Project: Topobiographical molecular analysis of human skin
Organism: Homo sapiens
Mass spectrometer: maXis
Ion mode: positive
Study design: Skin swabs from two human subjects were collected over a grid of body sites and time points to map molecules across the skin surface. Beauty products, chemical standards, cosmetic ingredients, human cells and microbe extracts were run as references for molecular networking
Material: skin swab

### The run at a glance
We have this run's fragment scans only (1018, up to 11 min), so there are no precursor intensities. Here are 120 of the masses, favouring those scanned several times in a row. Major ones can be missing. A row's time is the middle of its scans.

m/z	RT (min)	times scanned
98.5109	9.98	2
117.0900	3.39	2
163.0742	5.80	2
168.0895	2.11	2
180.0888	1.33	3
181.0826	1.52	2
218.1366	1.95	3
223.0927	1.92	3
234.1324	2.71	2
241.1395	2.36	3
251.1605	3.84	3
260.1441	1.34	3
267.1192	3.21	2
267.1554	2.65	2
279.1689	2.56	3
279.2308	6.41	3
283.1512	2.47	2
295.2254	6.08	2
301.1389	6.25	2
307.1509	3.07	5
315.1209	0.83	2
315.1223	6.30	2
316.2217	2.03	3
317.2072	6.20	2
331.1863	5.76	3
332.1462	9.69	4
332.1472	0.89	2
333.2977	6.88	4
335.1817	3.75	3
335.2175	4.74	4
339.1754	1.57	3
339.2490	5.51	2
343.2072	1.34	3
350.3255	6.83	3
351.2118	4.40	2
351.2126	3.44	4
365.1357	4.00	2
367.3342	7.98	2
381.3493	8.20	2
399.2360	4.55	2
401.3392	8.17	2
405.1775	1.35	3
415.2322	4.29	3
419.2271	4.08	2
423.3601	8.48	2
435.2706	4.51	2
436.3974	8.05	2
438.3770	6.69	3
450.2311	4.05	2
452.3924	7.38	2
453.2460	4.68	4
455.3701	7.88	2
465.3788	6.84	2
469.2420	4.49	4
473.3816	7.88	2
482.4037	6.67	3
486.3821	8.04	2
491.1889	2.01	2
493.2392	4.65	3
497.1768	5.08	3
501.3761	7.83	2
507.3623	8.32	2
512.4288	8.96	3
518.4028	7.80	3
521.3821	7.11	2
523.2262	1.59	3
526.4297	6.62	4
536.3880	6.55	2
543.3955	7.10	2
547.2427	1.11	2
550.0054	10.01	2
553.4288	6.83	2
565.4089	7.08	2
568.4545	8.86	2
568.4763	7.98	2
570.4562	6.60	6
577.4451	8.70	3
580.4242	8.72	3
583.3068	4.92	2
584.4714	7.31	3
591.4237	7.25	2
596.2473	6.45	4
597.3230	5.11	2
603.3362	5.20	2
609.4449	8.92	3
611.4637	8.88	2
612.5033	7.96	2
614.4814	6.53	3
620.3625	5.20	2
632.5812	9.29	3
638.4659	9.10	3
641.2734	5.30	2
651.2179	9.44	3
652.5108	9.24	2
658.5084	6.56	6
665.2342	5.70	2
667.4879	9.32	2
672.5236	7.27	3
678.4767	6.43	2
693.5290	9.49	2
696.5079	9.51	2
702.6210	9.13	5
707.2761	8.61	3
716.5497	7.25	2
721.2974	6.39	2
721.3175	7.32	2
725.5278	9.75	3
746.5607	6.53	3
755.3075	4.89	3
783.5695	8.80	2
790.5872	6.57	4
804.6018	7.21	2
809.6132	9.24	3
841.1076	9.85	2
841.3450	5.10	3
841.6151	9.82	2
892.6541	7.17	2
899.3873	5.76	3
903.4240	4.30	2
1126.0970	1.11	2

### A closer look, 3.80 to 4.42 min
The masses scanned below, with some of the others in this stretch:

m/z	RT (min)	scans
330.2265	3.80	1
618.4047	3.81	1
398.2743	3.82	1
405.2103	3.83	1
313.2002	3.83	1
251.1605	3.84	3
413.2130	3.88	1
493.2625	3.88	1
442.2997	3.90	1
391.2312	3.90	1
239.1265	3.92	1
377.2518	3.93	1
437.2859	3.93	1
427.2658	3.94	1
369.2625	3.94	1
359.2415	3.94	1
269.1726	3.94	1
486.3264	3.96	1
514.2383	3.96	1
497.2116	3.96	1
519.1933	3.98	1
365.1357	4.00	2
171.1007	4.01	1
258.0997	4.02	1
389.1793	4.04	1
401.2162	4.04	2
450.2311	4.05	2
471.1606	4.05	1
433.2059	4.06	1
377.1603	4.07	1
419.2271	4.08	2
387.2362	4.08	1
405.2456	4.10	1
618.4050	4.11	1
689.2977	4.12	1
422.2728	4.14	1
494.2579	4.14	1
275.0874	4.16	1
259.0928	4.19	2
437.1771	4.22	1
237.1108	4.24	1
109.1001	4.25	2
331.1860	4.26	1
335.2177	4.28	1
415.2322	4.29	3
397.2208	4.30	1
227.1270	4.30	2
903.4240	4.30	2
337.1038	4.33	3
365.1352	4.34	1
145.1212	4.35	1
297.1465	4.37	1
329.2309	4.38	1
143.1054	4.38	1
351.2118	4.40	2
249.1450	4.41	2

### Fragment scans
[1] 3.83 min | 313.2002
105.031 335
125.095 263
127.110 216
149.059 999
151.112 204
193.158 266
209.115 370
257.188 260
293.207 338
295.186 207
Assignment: Tentative composition C17H29O5+.
Peak formulas, by exact mass: 295.186 = C17H27O4+ loss of H2O; 209.115 = C12H17O3+; 193.158 = C13H21O+; 151.112 = C10H15O+; 149.059 = C9H9O2+; 127.110 = C8H15O+; 125.095 = C8H13O+; 105.031 = C7H5O+

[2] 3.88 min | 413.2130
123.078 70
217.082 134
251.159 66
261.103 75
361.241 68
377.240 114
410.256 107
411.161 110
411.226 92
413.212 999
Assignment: The ion is C19H34NaO8+. Another ion of the same compound would help confirm this.

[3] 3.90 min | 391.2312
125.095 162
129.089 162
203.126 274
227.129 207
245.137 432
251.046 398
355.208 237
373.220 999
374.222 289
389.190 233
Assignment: Tentative composition C19H35O8+.
Peak formulas, by exact mass: 373.220 = C19H33O7+ loss of H2O; 355.208 = C19H31O6+ loss of 2 H2O; 245.137 = C12H21O5+; 227.129 = C12H19O4+; 203.126 = C10H19O4+; 129.089 = C7H13O2+; 125.095 = C8H13O+

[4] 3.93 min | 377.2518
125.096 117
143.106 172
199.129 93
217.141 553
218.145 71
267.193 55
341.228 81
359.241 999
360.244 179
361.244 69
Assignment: Tentative composition C19H37O7+.
Peak formulas, by exact mass: 359.241 = C19H35O6+ loss of H2O; 341.228 = C19H33O5+ loss of 2 H2O; 267.193 = C16H27O3+; 217.141 = C11H21O4+; 143.106 = C8H15O2+; 125.096 = C8H13O+

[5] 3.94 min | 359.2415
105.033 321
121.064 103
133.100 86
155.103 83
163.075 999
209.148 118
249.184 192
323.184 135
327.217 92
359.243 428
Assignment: Tentative composition C19H35O6+.
Peak formulas, by exact mass: 359.243 = C19H35O6+ (precursor); 327.217 = C18H31O5+ loss of CH4O; 249.184 = C16H25O2+; 163.075 = C10H11O2+; 133.100 = C10H13+; 121.064 = C8H9O+; 105.033 = C7H5O+

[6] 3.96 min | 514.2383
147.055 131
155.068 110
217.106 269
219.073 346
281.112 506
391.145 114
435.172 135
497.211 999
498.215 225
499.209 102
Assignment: Likely formula C23H32N2O10 ([M+NH4]+, ion C23H36N3O10+). This scan alone may not settle the call.
Peak formulas, by exact mass: 497.211 = C23H33N2O10+ loss of NH3; 435.172 = C21H27N2O8+; 281.112 = C13H17N2O5+; 217.106 = C10H17O5+; 147.055 = C8H7N2O+

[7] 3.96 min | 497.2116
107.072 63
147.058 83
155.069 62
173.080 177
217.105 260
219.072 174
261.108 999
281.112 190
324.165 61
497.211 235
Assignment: Elutes with scan 6, and together they fit one molecule, C23H32N2O10, as [M+NH4]+ there and [M+H]+ here. So this ion is probably C23H33N2O10+.
Peak formulas, by exact mass: 497.211 = C23H33N2O10+ (precursor); 324.165 = C13H26NO8+; 281.112 = C13H17N2O5+; 217.105 = C10H17O5+; 173.080 = C8H13O4+; 155.069 = C8H11O3+

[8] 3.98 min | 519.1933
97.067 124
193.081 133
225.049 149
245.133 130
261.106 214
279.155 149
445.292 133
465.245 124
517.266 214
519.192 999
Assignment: Appears at about the same time as scan 6, and the two masses fit one molecule, C23H32N2O10, as [M+NH4]+ there and [M+Na]+ here. The ion is then C23H32N2NaO10+.

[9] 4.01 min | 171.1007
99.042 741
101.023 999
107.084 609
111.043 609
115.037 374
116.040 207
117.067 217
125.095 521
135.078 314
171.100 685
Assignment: Likely formula C9H14O3 ([M+H]+, ion C9H15O3+).
Peak formulas, by exact mass: 171.100 = C9H15O3+ (precursor); 135.078 = C9H11O+ loss of 2 H2O; 125.095 = C8H13O+ loss of CH2O2; 117.067 = C9H9+ loss of 3 H2O; 115.037 = C5H7O3+ loss of C4H8; 111.043 = C6H7O2+ loss of C3H8O; 107.084 = C8H11+ loss of CH2O2 + H2O; 101.023 = C4H5O3+ loss of C5H10; 99.042 = C5H7O2+ loss of C4H8O

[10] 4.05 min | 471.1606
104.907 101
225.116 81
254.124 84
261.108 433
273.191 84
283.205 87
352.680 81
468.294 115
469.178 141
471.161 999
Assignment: Tentative composition C20H32KO10+. Another ion of the same compound would help confirm this.

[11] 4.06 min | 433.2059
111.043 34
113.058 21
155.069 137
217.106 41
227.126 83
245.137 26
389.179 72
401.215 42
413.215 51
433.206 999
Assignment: Likely formula C20H32O10 ([M+H]+, ion C20H33O10+).
Peak formulas, by exact mass: 433.206 = C20H33O10+ (precursor); 389.179 = C18H29O9+ loss of C2H4O; 245.137 = C12H21O5+; 227.126 = C12H19O4+; 217.106 = C10H17O5+; 155.069 = C8H11O3+; 113.058 = C6H9O2+; 111.043 = C6H7O2+
Structure candidates for C20H32O10 [M+H]+, most likely first: 1,4,7,14,17,20-hexaoxacyclohexacosane-8,13,21,26-tetrone, O=C1CCCCC(=O)OCCOCCOC(=O)CCCCC(=O)OCCOCCO1 (49%); something else (51%)

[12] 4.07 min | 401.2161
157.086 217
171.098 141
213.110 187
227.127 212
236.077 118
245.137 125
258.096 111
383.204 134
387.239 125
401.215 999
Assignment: Tentative composition C20H33O8+. This scan alone may not settle the call.

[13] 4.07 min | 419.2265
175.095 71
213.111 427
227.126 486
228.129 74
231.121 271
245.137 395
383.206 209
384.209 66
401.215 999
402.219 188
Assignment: Tentative composition C20H35O9+.
Peak formulas, by exact mass: 401.215 = C20H33O8+ loss of H2O; 383.206 = C20H31O7+ loss of 2 H2O; 245.137 = C12H21O5+; 231.121 = C11H19O5+; 227.126 = C12H19O4+; 213.111 = C11H17O4+; 175.095 = C8H15O4+

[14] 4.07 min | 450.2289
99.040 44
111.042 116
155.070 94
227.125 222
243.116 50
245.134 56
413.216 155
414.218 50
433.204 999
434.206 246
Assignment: Appears at about the same time as scan 11, and the two masses fit one molecule, C20H32O10, as [M+H]+ there and [M+NH4]+ here. So this ion is probably C20H36NO10+.
Peak formulas, by exact mass: 433.204 = C20H33O10+ loss of NH3; 245.134 = C12H21O5+; 243.116 = C19H15+; 227.125 = C12H19O4+; 155.070 = C8H11O3+; 111.042 = C6H7O2+
Structure candidates for C20H32O10 [M+NH4]+, most likely first: 1,4,7,14,17,20-hexaoxacyclohexacosane-8,13,21,26-tetrone, O=C1CCCCC(=O)OCCOCCOC(=O)CCCCC(=O)OCCOCCO1 (53%); C1COC2COC3C(COC23)OCCOCCOC2COC3C(COC23)OCCO1 (9%); something else (38%)

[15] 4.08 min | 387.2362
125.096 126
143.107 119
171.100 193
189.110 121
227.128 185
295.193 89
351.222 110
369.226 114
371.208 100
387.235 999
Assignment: Tentative composition C20H35O7+. Another ion of the same compound would help confirm this.
Peak formulas, by exact mass: 387.235 = C20H35O7+ (precursor); 371.208 = C19H31O7+ loss of CH4; 369.226 = C20H33O6+ loss of H2O; 227.128 = C12H19O4+; 189.110 = C9H17O4+; 171.100 = C9H15O3+; 143.107 = C8H15O2+; 125.096 = C8H13O+

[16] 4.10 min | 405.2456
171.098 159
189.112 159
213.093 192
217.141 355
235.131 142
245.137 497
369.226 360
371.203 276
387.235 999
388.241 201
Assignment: Tentative composition C20H37O8+.
Peak formulas, by exact mass: 387.235 = C20H35O7+ loss of H2O; 371.203 = C19H31O7+; 369.226 = C20H33O6+ loss of 2 H2O; 245.137 = C12H21O5+; 217.141 = C11H21O4+; 213.093 = C7H17O7+; 189.112 = C9H17O4+

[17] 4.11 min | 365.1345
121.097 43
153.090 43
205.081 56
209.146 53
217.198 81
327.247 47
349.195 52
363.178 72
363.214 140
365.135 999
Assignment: Tentative composition C20H22NaO5+. Another ion of the same compound would help confirm this.

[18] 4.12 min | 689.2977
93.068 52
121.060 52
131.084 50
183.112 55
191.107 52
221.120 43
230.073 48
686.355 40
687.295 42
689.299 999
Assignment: Likely formula C30H50O16 ([M+Na]+, ion C30H50NaO16+). Likely class: Carboxylic acids and derivatives. Another ion of the same compound would help confirm this.
Peak formulas, by exact mass: 191.107 = C12H15O2+; 131.084 = C10H11+; 121.060 = C6H10NaO+

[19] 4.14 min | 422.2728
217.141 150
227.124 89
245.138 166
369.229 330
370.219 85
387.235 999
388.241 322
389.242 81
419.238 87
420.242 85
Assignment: Likely formula C21H34F2O5 ([M+NH4]+, ion C21H38F2NO5+). This scan alone may not settle the call.
Peak formulas, by exact mass: 387.235 = C21H33F2O4+ loss of H2O + NH3; 370.219 = C20H30F2NO3+; 245.138 = C12H21O5+
Structure candidates for C21H34F2O5 [M+NH4]+, most likely first: cobiprostone, CCC(C)CC(F)(F)C1(O)CCC2C(CC(=O)C2CCCCCCC(=O)O)O1 (30%); something else (70%)

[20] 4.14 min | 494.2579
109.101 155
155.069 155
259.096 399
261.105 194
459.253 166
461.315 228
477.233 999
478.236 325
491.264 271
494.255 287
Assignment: Likely formula C22H36O11 ([M+NH4]+, ion C22H40NO11+). Likely class: Carboxylic acids and derivatives. This scan alone may not settle the call.
Peak formulas, by exact mass: 494.255 = C22H40NO11+ (precursor); 477.233 = C22H37O11+ loss of NH3; 259.096 = C15H15O4+; 155.069 = C8H11O3+; 109.101 = C8H13+

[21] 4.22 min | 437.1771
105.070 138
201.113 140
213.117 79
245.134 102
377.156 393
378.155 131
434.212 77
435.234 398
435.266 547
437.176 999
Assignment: Tentative composition C20H30NaO9+. This scan alone may not settle the call.

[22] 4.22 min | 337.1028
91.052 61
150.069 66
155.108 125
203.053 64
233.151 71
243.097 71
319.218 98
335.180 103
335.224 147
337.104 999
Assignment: Tentative composition C18H18NaO5+. Another ion of the same compound would help confirm this.

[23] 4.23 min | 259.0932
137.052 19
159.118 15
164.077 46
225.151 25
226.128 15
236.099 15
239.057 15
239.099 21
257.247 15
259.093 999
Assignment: The ion is C13H16NaO4+. Another ion of the same compound would help confirm this.

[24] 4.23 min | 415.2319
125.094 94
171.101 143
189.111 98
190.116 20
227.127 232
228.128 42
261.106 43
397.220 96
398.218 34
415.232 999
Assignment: Tentative composition C21H35O8+. May be an in-source fragment.
Peak formulas, by exact mass: 397.220 = C21H33O7+ loss of H2O; 227.127 = C12H19O4+; 189.111 = C9H17O4+; 171.101 = C9H15O3+; 125.094 = C8H13O+

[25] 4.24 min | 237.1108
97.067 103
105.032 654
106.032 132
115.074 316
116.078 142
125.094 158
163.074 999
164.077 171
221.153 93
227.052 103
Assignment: Likely formula C13H16O4 ([M+H]+, ion C13H17O4+). Likely class: Benzene and substituted derivatives. This scan alone may not settle the call.
Peak formulas, by exact mass: 163.074 = C10H11O2+ loss of C3H6O2; 125.094 = C8H13O+; 115.074 = C6H11O2+; 105.032 = C7H5O+
Structure candidates for C13H16O4 [M+H]+, most likely first: 3-propanoyloxypropyl benzoate, CCC(=O)OCCCOC(=O)c1ccccc1 (9%); CC(=O)COCC(C)OC(=O)c1ccccc1 (in silico) (4%); something else (87%)

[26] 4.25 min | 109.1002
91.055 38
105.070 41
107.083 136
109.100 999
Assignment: Tentative composition C8H13+. This scan alone may not settle the call.

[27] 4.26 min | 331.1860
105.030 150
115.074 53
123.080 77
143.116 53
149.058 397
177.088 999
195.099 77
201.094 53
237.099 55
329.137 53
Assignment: Tentative composition C18H28NaO4+. This scan alone may not settle the call.
Peak formulas, by exact mass: 177.088 = C9H14NaO2+; 123.080 = C8H11O+; 115.074 = C6H11O2+; 105.030 = C5H6NaO+

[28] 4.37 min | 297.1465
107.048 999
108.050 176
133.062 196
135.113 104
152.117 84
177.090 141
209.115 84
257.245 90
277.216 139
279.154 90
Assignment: Tentative composition C19H21O3+.
Peak formulas, by exact mass: 209.115 = C12H17O3+ loss of C7H4; 177.090 = C11H13O2+; 133.062 = C9H9O+; 107.048 = C7H7O+

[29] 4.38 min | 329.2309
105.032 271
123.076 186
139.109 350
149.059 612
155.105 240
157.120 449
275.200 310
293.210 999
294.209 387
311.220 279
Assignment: Tentative composition C18H33O5+.
Peak formulas, by exact mass: 311.220 = C18H31O4+ loss of H2O; 293.210 = C18H29O3+ loss of 2 H2O; 275.200 = C18H27O2+ loss of 3 H2O; 157.120 = C9H17O2+; 155.105 = C9H15O2+; 149.059 = C9H9O2+; 139.109 = C9H15O+; 105.032 = C7H5O+

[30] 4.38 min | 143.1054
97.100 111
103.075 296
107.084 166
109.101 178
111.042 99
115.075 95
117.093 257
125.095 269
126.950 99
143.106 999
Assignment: The ion is C8H15O2+.

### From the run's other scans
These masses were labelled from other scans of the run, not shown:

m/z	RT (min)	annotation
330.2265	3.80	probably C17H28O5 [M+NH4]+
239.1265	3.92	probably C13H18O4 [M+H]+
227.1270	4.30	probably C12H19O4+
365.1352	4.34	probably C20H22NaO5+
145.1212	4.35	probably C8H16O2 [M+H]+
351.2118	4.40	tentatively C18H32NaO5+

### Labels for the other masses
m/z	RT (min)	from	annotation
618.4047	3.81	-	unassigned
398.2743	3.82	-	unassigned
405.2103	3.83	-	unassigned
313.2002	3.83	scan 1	tentatively C17H29O5+
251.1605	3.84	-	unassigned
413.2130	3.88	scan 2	probably C19H34NaO8+
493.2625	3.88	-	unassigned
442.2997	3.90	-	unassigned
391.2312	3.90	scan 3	tentatively C19H35O8+
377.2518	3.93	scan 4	tentatively C19H37O7+
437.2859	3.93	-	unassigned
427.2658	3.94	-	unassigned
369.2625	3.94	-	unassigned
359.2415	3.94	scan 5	tentatively C19H35O6+
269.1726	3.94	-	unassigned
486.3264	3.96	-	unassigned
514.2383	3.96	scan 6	probably C23H32N2O10 [M+NH4]+
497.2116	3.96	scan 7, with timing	probably [M+H]+ of the molecule that gives 514.2383 (C23H32N2O10)
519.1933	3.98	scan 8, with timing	probably [M+Na]+ of the molecule that gives 514.2383 (C23H32N2O10)
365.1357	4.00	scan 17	tentatively C20H22NaO5+
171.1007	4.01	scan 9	probably C9H14O3 [M+H]+
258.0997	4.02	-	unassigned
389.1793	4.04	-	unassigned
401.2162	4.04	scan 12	tentatively C20H33O8+
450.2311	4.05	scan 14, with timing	probably [M+NH4]+ of the molecule that gives 433.2059 (C20H32O10)
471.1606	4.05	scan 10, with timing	probably [M+K]+ of the molecule that gives 433.2059 (C20H32O10)
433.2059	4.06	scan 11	probably C20H32O10 [M+H]+
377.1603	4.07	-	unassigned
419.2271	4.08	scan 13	tentatively C20H35O9+
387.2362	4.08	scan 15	tentatively C20H35O7+
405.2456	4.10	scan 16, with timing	tentatively C20H37O8+, though it may just be [M+H]+ of the molecule that gives 422.2728 (C21H34F2O5)
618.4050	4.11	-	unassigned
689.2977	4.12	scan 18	probably C30H50O16 [M+Na]+
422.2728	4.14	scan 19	probably C21H34F2O5 [M+NH4]+
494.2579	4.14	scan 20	probably C22H36O11 [M+NH4]+
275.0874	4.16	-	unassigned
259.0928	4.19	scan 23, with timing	probably [M+Na]+ of the molecule that gives 237.1108 (C13H16O4)
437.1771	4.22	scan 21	tentatively C20H30NaO9+
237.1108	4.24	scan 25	probably C13H16O4 [M+H]+
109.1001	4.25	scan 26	tentatively C8H13+
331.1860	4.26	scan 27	tentatively C18H28NaO4+
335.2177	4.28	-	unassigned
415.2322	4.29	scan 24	tentatively C21H35O8+
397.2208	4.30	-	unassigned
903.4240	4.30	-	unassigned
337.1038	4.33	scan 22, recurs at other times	tentatively C18H18NaO5+ (perhaps background, or a peak's tail)
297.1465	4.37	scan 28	tentatively C19H21O3+
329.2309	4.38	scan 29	tentatively C18H33O5+
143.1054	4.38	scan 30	probably C8H15O2+
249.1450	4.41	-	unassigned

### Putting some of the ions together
- At 3.96 min, 3 masses probably come from one molecule, C23H32N2O10: 514.2383 [M+NH4]+, 497.2116 [M+H]+ and 519.1933 [M+Na]+.
- At 4.06 min, 3 masses probably come from one molecule, C20H32O10: 433.2059 [M+H]+, 450.2311 [M+NH4]+ and 471.1606 [M+K]+.
- At 4.24 min, 2 masses probably come from one molecule, C13H16O4: 237.1108 [M+H]+ and 259.0928 [M+Na]+.